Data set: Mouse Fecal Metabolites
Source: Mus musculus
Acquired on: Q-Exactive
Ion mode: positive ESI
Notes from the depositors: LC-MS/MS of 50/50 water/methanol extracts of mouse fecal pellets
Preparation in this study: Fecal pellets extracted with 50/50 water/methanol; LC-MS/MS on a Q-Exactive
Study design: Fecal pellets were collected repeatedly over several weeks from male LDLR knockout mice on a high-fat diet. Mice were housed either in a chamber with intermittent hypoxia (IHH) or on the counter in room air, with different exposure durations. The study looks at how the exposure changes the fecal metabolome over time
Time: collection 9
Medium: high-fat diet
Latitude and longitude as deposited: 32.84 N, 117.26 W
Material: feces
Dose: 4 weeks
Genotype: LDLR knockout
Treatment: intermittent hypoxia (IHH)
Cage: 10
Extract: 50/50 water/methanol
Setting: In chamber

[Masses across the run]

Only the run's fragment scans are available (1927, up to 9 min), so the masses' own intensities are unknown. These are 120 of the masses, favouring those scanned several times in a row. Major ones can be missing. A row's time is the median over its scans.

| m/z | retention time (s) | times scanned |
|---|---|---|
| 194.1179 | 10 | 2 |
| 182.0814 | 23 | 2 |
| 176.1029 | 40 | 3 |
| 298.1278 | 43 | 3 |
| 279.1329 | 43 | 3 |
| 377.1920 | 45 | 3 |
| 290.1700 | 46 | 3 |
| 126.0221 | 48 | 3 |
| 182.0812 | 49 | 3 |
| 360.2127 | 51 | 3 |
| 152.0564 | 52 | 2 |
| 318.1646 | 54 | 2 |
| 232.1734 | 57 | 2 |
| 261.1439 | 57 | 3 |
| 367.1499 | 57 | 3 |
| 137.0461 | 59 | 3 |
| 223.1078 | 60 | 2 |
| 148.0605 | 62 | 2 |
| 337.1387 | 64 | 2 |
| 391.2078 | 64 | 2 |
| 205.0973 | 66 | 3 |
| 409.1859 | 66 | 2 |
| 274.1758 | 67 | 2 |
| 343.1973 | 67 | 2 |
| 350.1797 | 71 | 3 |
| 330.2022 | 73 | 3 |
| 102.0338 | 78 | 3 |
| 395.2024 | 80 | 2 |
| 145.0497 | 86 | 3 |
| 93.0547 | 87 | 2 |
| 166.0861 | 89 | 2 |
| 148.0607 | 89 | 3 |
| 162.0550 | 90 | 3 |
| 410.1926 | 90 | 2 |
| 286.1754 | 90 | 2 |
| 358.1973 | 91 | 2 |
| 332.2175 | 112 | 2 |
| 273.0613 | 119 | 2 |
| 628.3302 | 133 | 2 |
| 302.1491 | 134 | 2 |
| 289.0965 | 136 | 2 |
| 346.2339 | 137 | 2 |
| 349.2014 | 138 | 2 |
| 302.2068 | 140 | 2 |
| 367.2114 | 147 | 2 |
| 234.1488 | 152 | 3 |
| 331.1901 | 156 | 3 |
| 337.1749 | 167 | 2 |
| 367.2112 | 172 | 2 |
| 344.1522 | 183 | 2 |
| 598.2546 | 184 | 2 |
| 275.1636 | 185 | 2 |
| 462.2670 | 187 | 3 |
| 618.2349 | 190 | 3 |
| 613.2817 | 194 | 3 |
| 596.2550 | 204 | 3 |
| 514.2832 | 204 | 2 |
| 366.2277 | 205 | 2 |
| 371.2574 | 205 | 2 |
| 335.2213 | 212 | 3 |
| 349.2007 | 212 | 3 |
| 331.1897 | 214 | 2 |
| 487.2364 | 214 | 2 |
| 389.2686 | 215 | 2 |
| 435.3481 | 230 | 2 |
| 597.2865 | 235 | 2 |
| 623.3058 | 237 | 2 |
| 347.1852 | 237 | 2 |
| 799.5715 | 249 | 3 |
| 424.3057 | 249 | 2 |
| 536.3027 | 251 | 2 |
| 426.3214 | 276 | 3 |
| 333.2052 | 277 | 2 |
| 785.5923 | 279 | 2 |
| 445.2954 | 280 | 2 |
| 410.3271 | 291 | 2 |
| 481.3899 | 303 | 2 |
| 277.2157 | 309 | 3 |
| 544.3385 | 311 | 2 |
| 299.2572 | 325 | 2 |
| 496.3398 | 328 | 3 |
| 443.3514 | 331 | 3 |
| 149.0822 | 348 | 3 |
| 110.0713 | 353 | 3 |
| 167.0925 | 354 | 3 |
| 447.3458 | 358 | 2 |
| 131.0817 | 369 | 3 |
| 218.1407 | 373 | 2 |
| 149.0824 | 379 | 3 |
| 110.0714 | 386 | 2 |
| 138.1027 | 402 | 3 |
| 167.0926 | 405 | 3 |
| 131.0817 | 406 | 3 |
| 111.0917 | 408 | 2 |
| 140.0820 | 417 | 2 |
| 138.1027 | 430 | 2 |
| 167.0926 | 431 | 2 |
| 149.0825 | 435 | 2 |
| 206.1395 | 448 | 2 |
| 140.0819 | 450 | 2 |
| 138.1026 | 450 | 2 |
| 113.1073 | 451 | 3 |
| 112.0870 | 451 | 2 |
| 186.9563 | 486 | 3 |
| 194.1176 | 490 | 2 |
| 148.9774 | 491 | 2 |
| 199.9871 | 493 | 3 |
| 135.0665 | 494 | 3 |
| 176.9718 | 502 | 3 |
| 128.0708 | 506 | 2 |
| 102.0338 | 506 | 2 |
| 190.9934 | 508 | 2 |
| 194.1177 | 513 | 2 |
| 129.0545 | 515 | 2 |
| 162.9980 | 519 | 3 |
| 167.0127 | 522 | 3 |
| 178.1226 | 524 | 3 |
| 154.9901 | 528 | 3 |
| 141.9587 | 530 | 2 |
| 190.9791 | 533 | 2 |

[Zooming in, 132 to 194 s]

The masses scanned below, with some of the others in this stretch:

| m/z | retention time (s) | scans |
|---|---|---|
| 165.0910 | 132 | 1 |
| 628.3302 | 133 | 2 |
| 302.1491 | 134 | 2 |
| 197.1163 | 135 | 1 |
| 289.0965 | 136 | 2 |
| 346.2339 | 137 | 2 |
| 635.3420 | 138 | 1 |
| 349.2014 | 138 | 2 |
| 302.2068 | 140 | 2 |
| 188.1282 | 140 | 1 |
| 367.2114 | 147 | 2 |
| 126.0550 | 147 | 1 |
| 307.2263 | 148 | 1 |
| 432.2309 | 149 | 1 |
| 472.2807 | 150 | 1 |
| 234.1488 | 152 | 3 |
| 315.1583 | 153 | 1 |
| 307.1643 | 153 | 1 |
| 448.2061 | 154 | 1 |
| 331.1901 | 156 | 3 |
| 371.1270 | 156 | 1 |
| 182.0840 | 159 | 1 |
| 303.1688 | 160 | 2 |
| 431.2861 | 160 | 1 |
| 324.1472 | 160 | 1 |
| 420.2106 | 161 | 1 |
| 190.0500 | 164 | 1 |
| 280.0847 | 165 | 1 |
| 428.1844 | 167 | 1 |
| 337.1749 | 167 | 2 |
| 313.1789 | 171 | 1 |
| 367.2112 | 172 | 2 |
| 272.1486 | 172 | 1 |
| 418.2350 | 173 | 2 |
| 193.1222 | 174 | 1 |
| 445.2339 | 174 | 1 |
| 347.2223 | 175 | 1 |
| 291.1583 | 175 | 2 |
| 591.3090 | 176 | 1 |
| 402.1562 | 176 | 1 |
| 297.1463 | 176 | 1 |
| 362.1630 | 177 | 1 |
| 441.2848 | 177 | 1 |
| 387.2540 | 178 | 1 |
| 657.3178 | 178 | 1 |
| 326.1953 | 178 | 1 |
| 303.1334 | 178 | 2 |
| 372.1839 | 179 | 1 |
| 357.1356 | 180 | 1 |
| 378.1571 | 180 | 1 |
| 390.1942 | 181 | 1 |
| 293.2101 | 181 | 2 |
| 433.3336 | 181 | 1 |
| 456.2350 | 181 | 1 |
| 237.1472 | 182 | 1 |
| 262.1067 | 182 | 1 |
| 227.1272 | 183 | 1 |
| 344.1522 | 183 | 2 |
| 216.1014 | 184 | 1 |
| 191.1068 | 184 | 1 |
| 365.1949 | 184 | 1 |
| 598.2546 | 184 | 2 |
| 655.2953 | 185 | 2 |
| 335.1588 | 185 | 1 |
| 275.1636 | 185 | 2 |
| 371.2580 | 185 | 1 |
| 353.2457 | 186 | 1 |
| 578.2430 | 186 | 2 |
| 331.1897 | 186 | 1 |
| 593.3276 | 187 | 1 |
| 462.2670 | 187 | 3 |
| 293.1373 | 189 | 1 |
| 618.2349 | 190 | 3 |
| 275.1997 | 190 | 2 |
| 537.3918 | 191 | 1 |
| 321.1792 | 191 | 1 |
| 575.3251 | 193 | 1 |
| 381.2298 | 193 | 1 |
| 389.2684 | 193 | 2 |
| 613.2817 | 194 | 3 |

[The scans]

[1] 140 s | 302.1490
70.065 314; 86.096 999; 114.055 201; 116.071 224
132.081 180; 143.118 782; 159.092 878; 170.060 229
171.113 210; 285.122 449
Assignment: [M+H]+ of C16H19N3O3; probably trp-pro, NC(Cc1c[nH]c2ccccc12)C(=O)N1CCCC1C(=O)O or a near isomer. Likely class: Carboxylic acids and derivatives.
Peaks:
- 70.065 C4H8N+
- 86.096 C5H12N+
- 114.055 C5H8NO2+ (C11H12N2O lost)
- 116.071 C5H10NO2+ (C11H10N2O lost)
- 132.081 C9H10N+ (C7H10N2O3 lost)
- 143.118 C7H15N2O+ (C9H5NO2 lost)
- 159.092 C10H11N2+ (C6H9NO3 lost)
- 170.060 C11H8NO+ (C5H12N2O2 lost)
- 171.113 C8H15N2O2+ (C8H5NO lost)
- 285.122 C16H17N2O3+ (NH3 lost)

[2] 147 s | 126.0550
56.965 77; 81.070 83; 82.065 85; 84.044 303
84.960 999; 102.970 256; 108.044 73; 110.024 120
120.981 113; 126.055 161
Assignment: Ion formula probably C6H8NO2+. Some main peaks are unassigned, so the spectrum may be mixed.

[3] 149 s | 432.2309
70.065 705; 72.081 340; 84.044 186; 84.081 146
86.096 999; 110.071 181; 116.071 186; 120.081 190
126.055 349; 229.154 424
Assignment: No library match. Ranked ion formulas (unconfirmed): C23H34N3O3S+, score 0.15. Fragments with one fitting formula: 120.081 C8H10N+, 116.071 C5H10NO2+, 86.096 C5H12N+, 84.081 C5H10N+, 84.044 C4H6NO+, 72.081 C4H10N+, 70.065 C4H8N+.

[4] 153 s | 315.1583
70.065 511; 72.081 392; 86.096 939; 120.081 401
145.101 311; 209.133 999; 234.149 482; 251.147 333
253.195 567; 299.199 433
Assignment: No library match. Formula: undetermined. Fragments with one fitting formula: 145.101 C11H13+, 120.081 C8H10N+, 86.096 C5H12N+, 72.081 C4H10N+, 70.065 C4H8N+.

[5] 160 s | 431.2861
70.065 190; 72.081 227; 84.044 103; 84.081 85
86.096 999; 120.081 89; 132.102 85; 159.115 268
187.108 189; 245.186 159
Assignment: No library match. Formula: undetermined. Fragments with one fitting formula: 120.081 C8H10N+, 86.096 C5H12N+, 84.081 C5H10N+, 84.044 C4H6NO+, 72.081 C4H10N+, 70.065 C4H8N+.

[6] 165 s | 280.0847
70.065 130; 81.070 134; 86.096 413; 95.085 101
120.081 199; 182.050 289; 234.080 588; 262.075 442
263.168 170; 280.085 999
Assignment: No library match. Ranked ion formulas (unconfirmed): C13H15ClN3O2+, score 0.75; C10H18NO6S+, score 0.23. If right, neutral C13H14ClN3O2, [M+H]+. Under C13H15ClN3O2+: assigned product ions: 262.075 C13H13ClN3O+, 234.080 C12H13ClN3+, 120.081 C8H10N+, 95.085 C7H11+, 86.096 C5H12N+, 81.070 C6H9+, 70.065 C4H8N+. Precursor loses H2O to 262.075, CH2O2 to 234.080.

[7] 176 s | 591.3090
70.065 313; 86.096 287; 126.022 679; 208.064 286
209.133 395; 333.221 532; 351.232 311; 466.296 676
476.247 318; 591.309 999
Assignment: Ion formula C31H47N2O7S+; adduct and structure open. Likely class: Steroids and steroid derivatives.
Peaks:
- 70.065 C4H8N+
- 86.096 C5H12N+
- 126.022 C2H8NO3S+
- 208.064 C7H14NO4S+
- 476.247 C26H38NO5S+ (C5H9NO2 lost)
- 591.309 C31H47N2O7S+ (precursor)

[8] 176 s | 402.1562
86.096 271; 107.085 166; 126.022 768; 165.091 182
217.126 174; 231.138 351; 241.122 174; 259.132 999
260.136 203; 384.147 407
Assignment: Ion C18H28NO7S+, likely [M+H]+ of C18H27NO7S; structure open.
Peaks:
- 86.096 C5H12N+
- 107.085 C8H11+
- 126.022 C2H8NO3S+
- 165.091 C10H13O2+
- 217.126 C11H21O2S+ (C7H7NO5 lost)
- 231.138 C15H19O2+ (C3H9NO5S lost)
- 241.122 C16H17O2+
- 259.132 C16H19O3+
- 384.147 C18H26NO6S+ (H2O lost)
Chance of each structure for C18H27NO7S [M+H]+:
- 11% CC1=C(C)C(=O)C(CCC(C)(O)CCC(=O)NCCS(=O)(=O)O)=C(C)C1=O (in silico)
- 89% something else

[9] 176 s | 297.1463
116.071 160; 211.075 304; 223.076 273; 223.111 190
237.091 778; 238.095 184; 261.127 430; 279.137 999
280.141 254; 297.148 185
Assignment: Ion C19H21O3+, likely [M+H]+ of C19H20O3; structure open.
Peaks:
- 211.075 C14H11O2+ (C5H10O lost)
- 223.076 C15H11O2+ (C4H10O lost)
- 223.111 C16H15O+ (C3H6O2 lost)
- 237.091 C16H13O2+ (C3H8O lost)
- 261.127 C19H17O+ (2 H2O lost)
- 279.137 C19H19O2+ (H2O lost)
- 297.148 C19H21O3+ (precursor)

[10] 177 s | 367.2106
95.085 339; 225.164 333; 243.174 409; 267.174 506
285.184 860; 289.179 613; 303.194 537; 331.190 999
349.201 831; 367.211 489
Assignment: Ion formula C20H31O6+; adduct and structure open.
Peaks:
- 95.085 C7H11+
- 225.164 C17H21+
- 243.174 C17H23O+ (C3H8O5 lost)
- 267.174 C19H23O+
- 285.184 C19H25O2+
- 289.179 C18H25O3+ (C2H6O3 lost)
- 303.194 C19H27O3+ (CH2O2 + H2O lost)
- 331.190 C20H27O4+ (2 H2O lost)
- 349.201 C20H29O5+ (H2O lost)
- 367.211 C20H31O6+ (precursor)

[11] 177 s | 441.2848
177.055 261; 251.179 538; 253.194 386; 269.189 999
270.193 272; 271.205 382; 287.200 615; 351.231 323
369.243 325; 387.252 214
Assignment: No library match. Formula: undetermined. Precursor loses 3 H2O to 387.252.

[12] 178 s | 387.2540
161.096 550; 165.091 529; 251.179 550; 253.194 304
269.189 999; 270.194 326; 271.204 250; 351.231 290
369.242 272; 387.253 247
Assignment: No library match. Formula: undetermined. Precursor loses H2O to 369.242, 2 H2O to 351.231.

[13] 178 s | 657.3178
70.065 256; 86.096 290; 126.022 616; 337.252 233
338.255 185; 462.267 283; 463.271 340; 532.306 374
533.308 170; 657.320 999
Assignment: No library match. Formula: undetermined. Fragments with one fitting formula: 86.096 C5H12N+, 70.065 C4H8N+.

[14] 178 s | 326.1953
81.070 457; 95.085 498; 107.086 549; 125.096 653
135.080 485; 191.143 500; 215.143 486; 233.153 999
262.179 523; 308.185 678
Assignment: Ion formula C17H28NO5+; adduct and structure open.
Peaks:
- 81.070 C6H9+
- 95.085 C7H11+
- 107.086 C8H11+
- 125.096 C8H13O+
- 135.080 C9H11O+ (C8H17NO4 lost)
- 191.143 C13H19O+ (C4H9NO4 lost)
- 215.143 C15H19O+
- 233.153 C15H21O2+ (C2H7NO3 lost)
- 262.179 C16H24NO2+ (CH2O2 + H2O lost)
- 308.185 C17H26NO4+ (H2O lost)

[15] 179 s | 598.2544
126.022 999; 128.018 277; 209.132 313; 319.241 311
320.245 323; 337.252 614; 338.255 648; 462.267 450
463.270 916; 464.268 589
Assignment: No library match. Formula: undetermined.

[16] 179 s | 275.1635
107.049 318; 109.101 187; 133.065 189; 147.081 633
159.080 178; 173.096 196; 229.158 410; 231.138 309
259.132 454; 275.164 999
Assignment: Ion C17H23O3+, likely [M+H]+ of C17H22O3; structure open.
Peaks:
- 107.049 C7H7O+ (C10H16O2 lost)
- 109.101 C8H13+ (C9H10O3 lost)
- 133.065 C9H9O+ (C8H14O2 lost)
- 147.081 C10H11O+ (C7H12O2 lost)
- 159.080 C11H11O+ (C6H12O2 lost)
- 173.096 C12H13O+ (C5H10O2 lost)
- 229.158 C16H21O+ (CH2O2 lost)
- 231.138 C15H19O2+ (C2H4O lost)
- 259.132 C16H19O3+ (CH4 lost)
- 275.164 C17H23O3+ (precursor)
Chance of each structure for C17H22O3 [M+H]+:
- 46% Podocarpic acid, CC1(C(=O)O)CCCC2(C)c3cc(O)ccc3CCC12
- 14% 13-Hydroxy-8,11,13-podocarpatrien-18-oic acid, CC1(C(=O)O)CCCC2(C)c3ccc(O)cc3CCC12
- 3% COc1ccc2c(c1)C1(C)CCCC(C)(C(=O)O)C1C2
- 37% something else

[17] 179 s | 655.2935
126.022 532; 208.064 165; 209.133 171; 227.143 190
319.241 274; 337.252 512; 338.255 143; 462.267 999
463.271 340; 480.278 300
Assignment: Ion C28H51N2O11S2+, likely [M+NH4]+ of C28H47NO11S2; structure open. Likely class: Steroids and steroid derivatives.
Peaks:
- 126.022 C2H8NO3S+
- 208.064 C7H14NO4S+
- 227.143 C16H19O+

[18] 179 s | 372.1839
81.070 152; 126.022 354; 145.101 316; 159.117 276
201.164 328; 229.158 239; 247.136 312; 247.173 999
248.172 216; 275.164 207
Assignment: Ion formula probably C18H30NO5S+.
Peaks:
- 81.070 C6H9+
- 126.022 C2H8NO3S+
- 145.101 C11H13+
- 159.117 C12H15+
- 201.164 C15H21+ (C3H9NO5S lost)
- 229.158 C16H21O+
- 247.136 C12H23O3S+ (C6H7NO2 lost)
- 247.173 C13H27O2S+ (C5H3NO3 lost)
- 275.164 C17H23O3+

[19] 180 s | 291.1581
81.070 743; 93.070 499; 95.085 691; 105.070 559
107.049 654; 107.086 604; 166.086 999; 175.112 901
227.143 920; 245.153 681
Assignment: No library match. Formula: undetermined. Precursor loses CH2O2 to 245.153, CH2O2 + H2O to 227.143. Fragments with one fitting formula: 107.086 C8H11+, 105.070 C8H9+, 95.085 C7H11+, 93.070 C7H9+, 81.070 C6H9+.

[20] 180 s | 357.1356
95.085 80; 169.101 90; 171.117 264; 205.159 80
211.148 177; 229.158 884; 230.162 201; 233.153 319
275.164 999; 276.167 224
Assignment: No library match. Ranked ion formulas (unconfirmed): C13H27ClN2O5P+, score 0.09. Fragments with one fitting formula: 171.117 C13H15+, 169.101 C13H13+, 95.085 C7H11+.

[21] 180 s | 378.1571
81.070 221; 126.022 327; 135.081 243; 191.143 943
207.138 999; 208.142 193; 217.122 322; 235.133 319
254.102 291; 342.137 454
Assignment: Ion formula probably C16H28NO7S+.
Peaks:
- 81.070 C6H9+
- 126.022 C2H8NO3S+
- 135.081 C9H11O+
- 191.143 C13H19O+ (C3H9NO6S lost)
- 207.138 C13H19O2+ (C3H9NO5S lost)
- 217.122 C14H17O2+
- 235.133 C14H19O3+
- 254.102 C12H16NO5+
- 342.137 C16H24NO5S+ (2 H2O lost)

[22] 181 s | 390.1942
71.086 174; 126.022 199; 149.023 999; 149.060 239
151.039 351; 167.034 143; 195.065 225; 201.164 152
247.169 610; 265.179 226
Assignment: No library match. Ranked ion formulas (unconfirmed): C18H32NO6S+, score 0.72. If right, neutral C18H31NO6S, [M+H]+. Under C18H32NO6S+: fragments: 265.179 C16H25O3+, 247.169 C16H23O2+, 201.164 C15H21+, 195.065 C10H11O4+, 167.034 C8H7O4+, 151.039 C8H7O3+, 149.060 C9H9O2+, 149.023 C8H5O3+, 126.022 C2H8NO3S+, 71.086 C5H11+.

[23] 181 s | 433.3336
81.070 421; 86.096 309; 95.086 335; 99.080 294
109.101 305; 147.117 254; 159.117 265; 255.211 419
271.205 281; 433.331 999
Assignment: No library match. Formula: undetermined. Fragments with one fitting formula: 159.117 C12H15+, 147.117 C11H15+, 109.101 C8H13+, 95.086 C7H11+, 86.096 C5H12N+, 81.070 C6H9+.

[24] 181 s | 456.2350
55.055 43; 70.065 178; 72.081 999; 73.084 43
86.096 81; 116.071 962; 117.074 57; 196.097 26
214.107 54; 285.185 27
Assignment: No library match. Ranked ion formulas (unconfirmed): C19H39NO9P+, score 0.35. Fragments with one fitting formula: 116.071 C5H10NO2+, 86.096 C5H12N+, 72.081 C4H10N+, 70.065 C4H8N+.

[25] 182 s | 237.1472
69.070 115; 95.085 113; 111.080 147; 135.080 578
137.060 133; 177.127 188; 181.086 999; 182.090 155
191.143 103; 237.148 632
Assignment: Ion formula C14H21O3+; adduct and structure open.
Peaks:
- 69.070 C5H9+ (C9H12O3 lost)
- 95.085 C7H11+ (C7H10O3 lost)
- 111.080 C7H11O+ (C7H10O2 lost)
- 135.080 C9H11O+ (C5H10O2 lost)
- 137.060 C8H9O2+ (C6H12O lost)
- 177.127 C12H17O+ (C2H4O2 lost)
- 181.086 C10H13O3+ (C4H8 lost)
- 191.143 C13H19O+ (CH2O2 lost)
- 237.148 C14H21O3+ (precursor)

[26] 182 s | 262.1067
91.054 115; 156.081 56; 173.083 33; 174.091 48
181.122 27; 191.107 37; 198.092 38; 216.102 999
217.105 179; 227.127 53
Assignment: Ion C14H16NO4+, likely [M+H]+ of C14H15NO4; structure open.
Peaks:
- 91.054 C7H7+ (C7H9NO4 lost)
- 156.081 C11H10N+ (C3H6O4 lost)
- 174.091 C11H12NO+ (C3H4O3 lost)
- 216.102 C13H14NO2+ (CH2O2 lost)

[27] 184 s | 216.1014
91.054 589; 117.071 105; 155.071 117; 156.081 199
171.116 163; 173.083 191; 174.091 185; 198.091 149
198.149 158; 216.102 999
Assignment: Ion formula C13H14NO2+; adduct and structure open.
Peaks:
- 91.054 C7H7+ (C6H7NO2 lost)
- 156.081 C11H10N+ (C2H4O2 lost)
- 173.083 C11H11NO+•
- 174.091 C11H12NO+ (C2H2O lost)
- 198.091 C13H12NO+ (H2O lost)
- 216.102 C13H14NO2+ (precursor)

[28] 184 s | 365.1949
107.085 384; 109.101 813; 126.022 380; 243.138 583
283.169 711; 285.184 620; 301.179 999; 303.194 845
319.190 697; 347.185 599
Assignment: Ion C20H29O6+, likely [M+H]+ of C20H28O6; structure open.
Peaks:
- 107.085 C8H11+
- 109.101 C8H13+
- 243.138 C16H19O2+ (C4H10O4 lost)
- 283.169 C19H23O2+
- 285.184 C19H25O2+ (CH4O4 lost)
- 301.179 C19H25O3+ (CH2O2 + H2O lost)
- 303.194 C19H27O3+ (CH2O3 lost)
- 319.190 C19H27O4+ (CH2O2 lost)
- 347.185 C20H27O5+ (H2O lost)

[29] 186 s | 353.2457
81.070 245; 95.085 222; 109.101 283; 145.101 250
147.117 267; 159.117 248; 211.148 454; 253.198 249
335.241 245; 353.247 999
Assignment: Ion formula probably C24H33O2+.
Peaks:
- 81.070 C6H9+
- 95.085 C7H11+
- 109.101 C8H13+
- 145.101 C11H13+
- 147.117 C11H15+
- 159.117 C12H15+ (C12H18O2 lost)
- 211.148 C16H19+ (C8H14O2 lost)
- 353.247 C24H33O2+ (precursor)

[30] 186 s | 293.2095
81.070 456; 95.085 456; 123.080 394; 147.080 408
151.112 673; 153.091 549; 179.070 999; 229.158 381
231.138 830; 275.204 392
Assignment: Ion C18H29O3+, likely [M+H]+ of C18H28O3; structure open.
Peaks:
- 81.070 C6H9+
- 95.085 C7H11+ (C11H18O3 lost)
- 123.080 C8H11O+ (C10H18O2 lost)
- 147.080 C10H11O+ (C8H18O2 lost)
- 151.112 C10H15O+ (C8H14O2 lost)
- 153.091 C9H13O2+ (C9H16O lost)
- 179.070 C10H11O3+ (C8H18 lost)
- 229.158 C16H21O+
- 231.138 C15H19O2+

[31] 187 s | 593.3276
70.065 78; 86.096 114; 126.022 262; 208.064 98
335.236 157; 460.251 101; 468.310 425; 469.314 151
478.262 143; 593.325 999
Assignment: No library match. Formula: undetermined. Fragments with one fitting formula: 86.096 C5H12N+, 70.065 C4H8N+.

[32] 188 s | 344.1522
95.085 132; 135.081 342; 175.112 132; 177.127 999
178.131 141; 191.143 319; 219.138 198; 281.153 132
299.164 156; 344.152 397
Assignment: Ion C16H26NO5S+, likely [M+H]+ of C16H25NO5S; structure open.
Peaks:
- 95.085 C7H11+
- 135.081 C9H11O+
- 175.112 C12H15O+ (C4H11NO4S lost)
- 177.127 C12H17O+ (C4H9NO4S lost)
- 191.143 C13H19O+ (C3H7NO4S lost)
- 219.138 C14H19O2+ (C2H7NO3S lost)
- 344.152 C16H26NO5S+ (precursor)

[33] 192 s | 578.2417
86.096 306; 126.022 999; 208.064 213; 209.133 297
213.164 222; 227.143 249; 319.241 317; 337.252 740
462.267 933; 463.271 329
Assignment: Tentatively 3-Sulfocholyltaurine, CC(CCC(=O)NCCS(=O)(=O)O)C1CCC2C3C(O)CC4CC(OS(=O)(=O)O)CCC4(C)C3CC(O)C12C or a related isomer (C26H45NO10S2, [M+H-H2O]+). Likely class: Steroids and steroid derivatives.
Peaks:
- 86.096 C5H12N+
- 126.022 C2H8NO3S+
- 208.064 C7H14NO4S+
- 209.133 C16H17+
- 213.164 C16H21+
- 227.143 C16H19O+
- 319.241 C24H31+
- 337.252 C24H33O+
Chance of each structure:
- 20% 3-Sulfocholyltaurine, CC(CCC(=O)NCCS(=O)(=O)O)C1CCC2C3C(O)CC4CC(OS(=O)(=O)O)CCC4(C)C3CC(O)C12C as [M+H-H2O]+
- 7% CC(CCC(=O)NCCS(=O)(=O)O)C1CCC2C3C(OS(=O)(=O)O)CC4CC(O)CCC4(C)C3CC(O)C12C as [M+H-H2O]+
- 6% CC(CCC(=O)NCCS(=O)(=O)O)C1CCC2C3C(O)C=C4CC(OS(=O)(=O)O)CCC4(C)C3CCC12C as [M+H]+
- 67% something else

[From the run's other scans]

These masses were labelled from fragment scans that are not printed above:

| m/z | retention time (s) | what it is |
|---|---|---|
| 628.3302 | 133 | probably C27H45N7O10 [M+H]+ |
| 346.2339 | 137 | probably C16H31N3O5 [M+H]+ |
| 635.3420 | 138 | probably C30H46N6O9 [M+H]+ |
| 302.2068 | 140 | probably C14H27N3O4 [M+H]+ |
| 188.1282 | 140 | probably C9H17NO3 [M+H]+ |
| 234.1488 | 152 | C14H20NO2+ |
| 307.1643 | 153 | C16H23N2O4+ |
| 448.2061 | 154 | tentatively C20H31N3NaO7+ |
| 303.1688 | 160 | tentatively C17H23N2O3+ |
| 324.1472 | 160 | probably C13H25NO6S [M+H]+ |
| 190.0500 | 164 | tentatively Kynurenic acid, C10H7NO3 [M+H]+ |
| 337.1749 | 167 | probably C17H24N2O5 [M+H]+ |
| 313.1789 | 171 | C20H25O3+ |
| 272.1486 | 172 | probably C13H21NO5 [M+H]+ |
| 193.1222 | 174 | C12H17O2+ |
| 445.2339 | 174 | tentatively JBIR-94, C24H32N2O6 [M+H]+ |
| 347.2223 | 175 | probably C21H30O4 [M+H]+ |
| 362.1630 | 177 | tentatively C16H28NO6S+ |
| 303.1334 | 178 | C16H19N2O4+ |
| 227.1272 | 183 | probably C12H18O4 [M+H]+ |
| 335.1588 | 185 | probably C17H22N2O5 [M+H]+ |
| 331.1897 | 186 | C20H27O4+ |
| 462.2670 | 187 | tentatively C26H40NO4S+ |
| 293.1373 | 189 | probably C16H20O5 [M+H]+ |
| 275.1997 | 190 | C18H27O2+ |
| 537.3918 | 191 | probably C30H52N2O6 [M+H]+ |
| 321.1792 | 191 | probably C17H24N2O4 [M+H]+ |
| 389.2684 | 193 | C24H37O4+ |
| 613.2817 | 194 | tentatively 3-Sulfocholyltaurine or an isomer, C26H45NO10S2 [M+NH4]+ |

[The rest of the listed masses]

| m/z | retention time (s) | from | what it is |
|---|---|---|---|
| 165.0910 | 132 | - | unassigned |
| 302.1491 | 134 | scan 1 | likely trp-pro or an isomer, C16H19N3O3 [M+H]+ |
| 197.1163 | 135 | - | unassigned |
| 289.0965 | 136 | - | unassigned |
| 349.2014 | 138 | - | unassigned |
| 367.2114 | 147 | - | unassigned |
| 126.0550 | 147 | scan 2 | tentatively C6H8NO2+ (the spectrum may be mixed) |
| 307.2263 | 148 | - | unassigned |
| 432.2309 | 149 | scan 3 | unassigned |
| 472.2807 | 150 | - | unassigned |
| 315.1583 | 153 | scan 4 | unassigned |
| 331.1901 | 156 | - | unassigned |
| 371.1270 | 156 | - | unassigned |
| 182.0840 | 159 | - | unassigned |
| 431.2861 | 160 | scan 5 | unassigned |
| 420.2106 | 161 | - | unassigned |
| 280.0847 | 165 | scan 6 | unassigned |
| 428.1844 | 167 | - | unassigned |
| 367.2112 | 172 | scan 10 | C20H31O6+ |
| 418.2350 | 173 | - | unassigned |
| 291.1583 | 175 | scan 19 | unassigned |
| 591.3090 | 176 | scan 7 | C31H47N2O7S+ |
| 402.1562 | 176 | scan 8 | probably C18H27NO7S [M+H]+ |
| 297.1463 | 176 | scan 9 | probably C19H20O3 [M+H]+ |
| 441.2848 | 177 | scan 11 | unassigned |
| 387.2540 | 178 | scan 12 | unassigned |
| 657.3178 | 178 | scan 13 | unassigned |
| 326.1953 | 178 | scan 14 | C17H28NO5+ |
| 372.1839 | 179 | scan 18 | tentatively C18H30NO5S+ |
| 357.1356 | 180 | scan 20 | unassigned |
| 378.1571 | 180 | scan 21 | tentatively C16H28NO7S+ |
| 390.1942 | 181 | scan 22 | unassigned |
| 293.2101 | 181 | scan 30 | probably C18H28O3 [M+H]+ |
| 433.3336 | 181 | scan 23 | unassigned |
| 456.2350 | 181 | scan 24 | unassigned |
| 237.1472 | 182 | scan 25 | C14H21O3+ |
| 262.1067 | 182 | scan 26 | probably C14H15NO4 [M+H]+ |
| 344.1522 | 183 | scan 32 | probably C16H25NO5S [M+H]+ |
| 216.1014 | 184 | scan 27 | C13H14NO2+ |
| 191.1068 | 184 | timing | probably [M+H-2H2O]+ of the molecule that gives 227.1272 (C12H18O4) |
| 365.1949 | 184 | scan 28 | probably C20H28O6 [M+H]+ |
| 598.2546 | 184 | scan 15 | unassigned |
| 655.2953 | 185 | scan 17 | probably C28H47NO11S2 [M+NH4]+ |
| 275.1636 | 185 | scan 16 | probably C17H22O3 [M+H]+ |
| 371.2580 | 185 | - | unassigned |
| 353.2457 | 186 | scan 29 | tentatively C24H33O2+ |
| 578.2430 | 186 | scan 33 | tentatively 3-Sulfocholyltaurine or an isomer, C26H45NO10S2 [M+H-H2O]+ |
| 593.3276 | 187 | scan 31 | unassigned |
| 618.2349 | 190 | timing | probably [M+Na]+ of the molecule that gives 613.2817 (tentatively 3-Sulfocholyltaurine or an isomer) |
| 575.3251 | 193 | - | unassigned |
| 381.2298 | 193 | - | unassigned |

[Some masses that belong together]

- At 183 s, 2 masses probably come from one molecule, C12H18O4: 227.1272 [M+H]+ and 191.1068 [M+H-2H2O]+.
- At 194 s, 2 masses probably come from one molecule, tentatively 3-Sulfocholyltaurine or an isomer (C26H45NO10S2): 613.2817 [M+NH4]+ and 618.2349 [M+Na]+.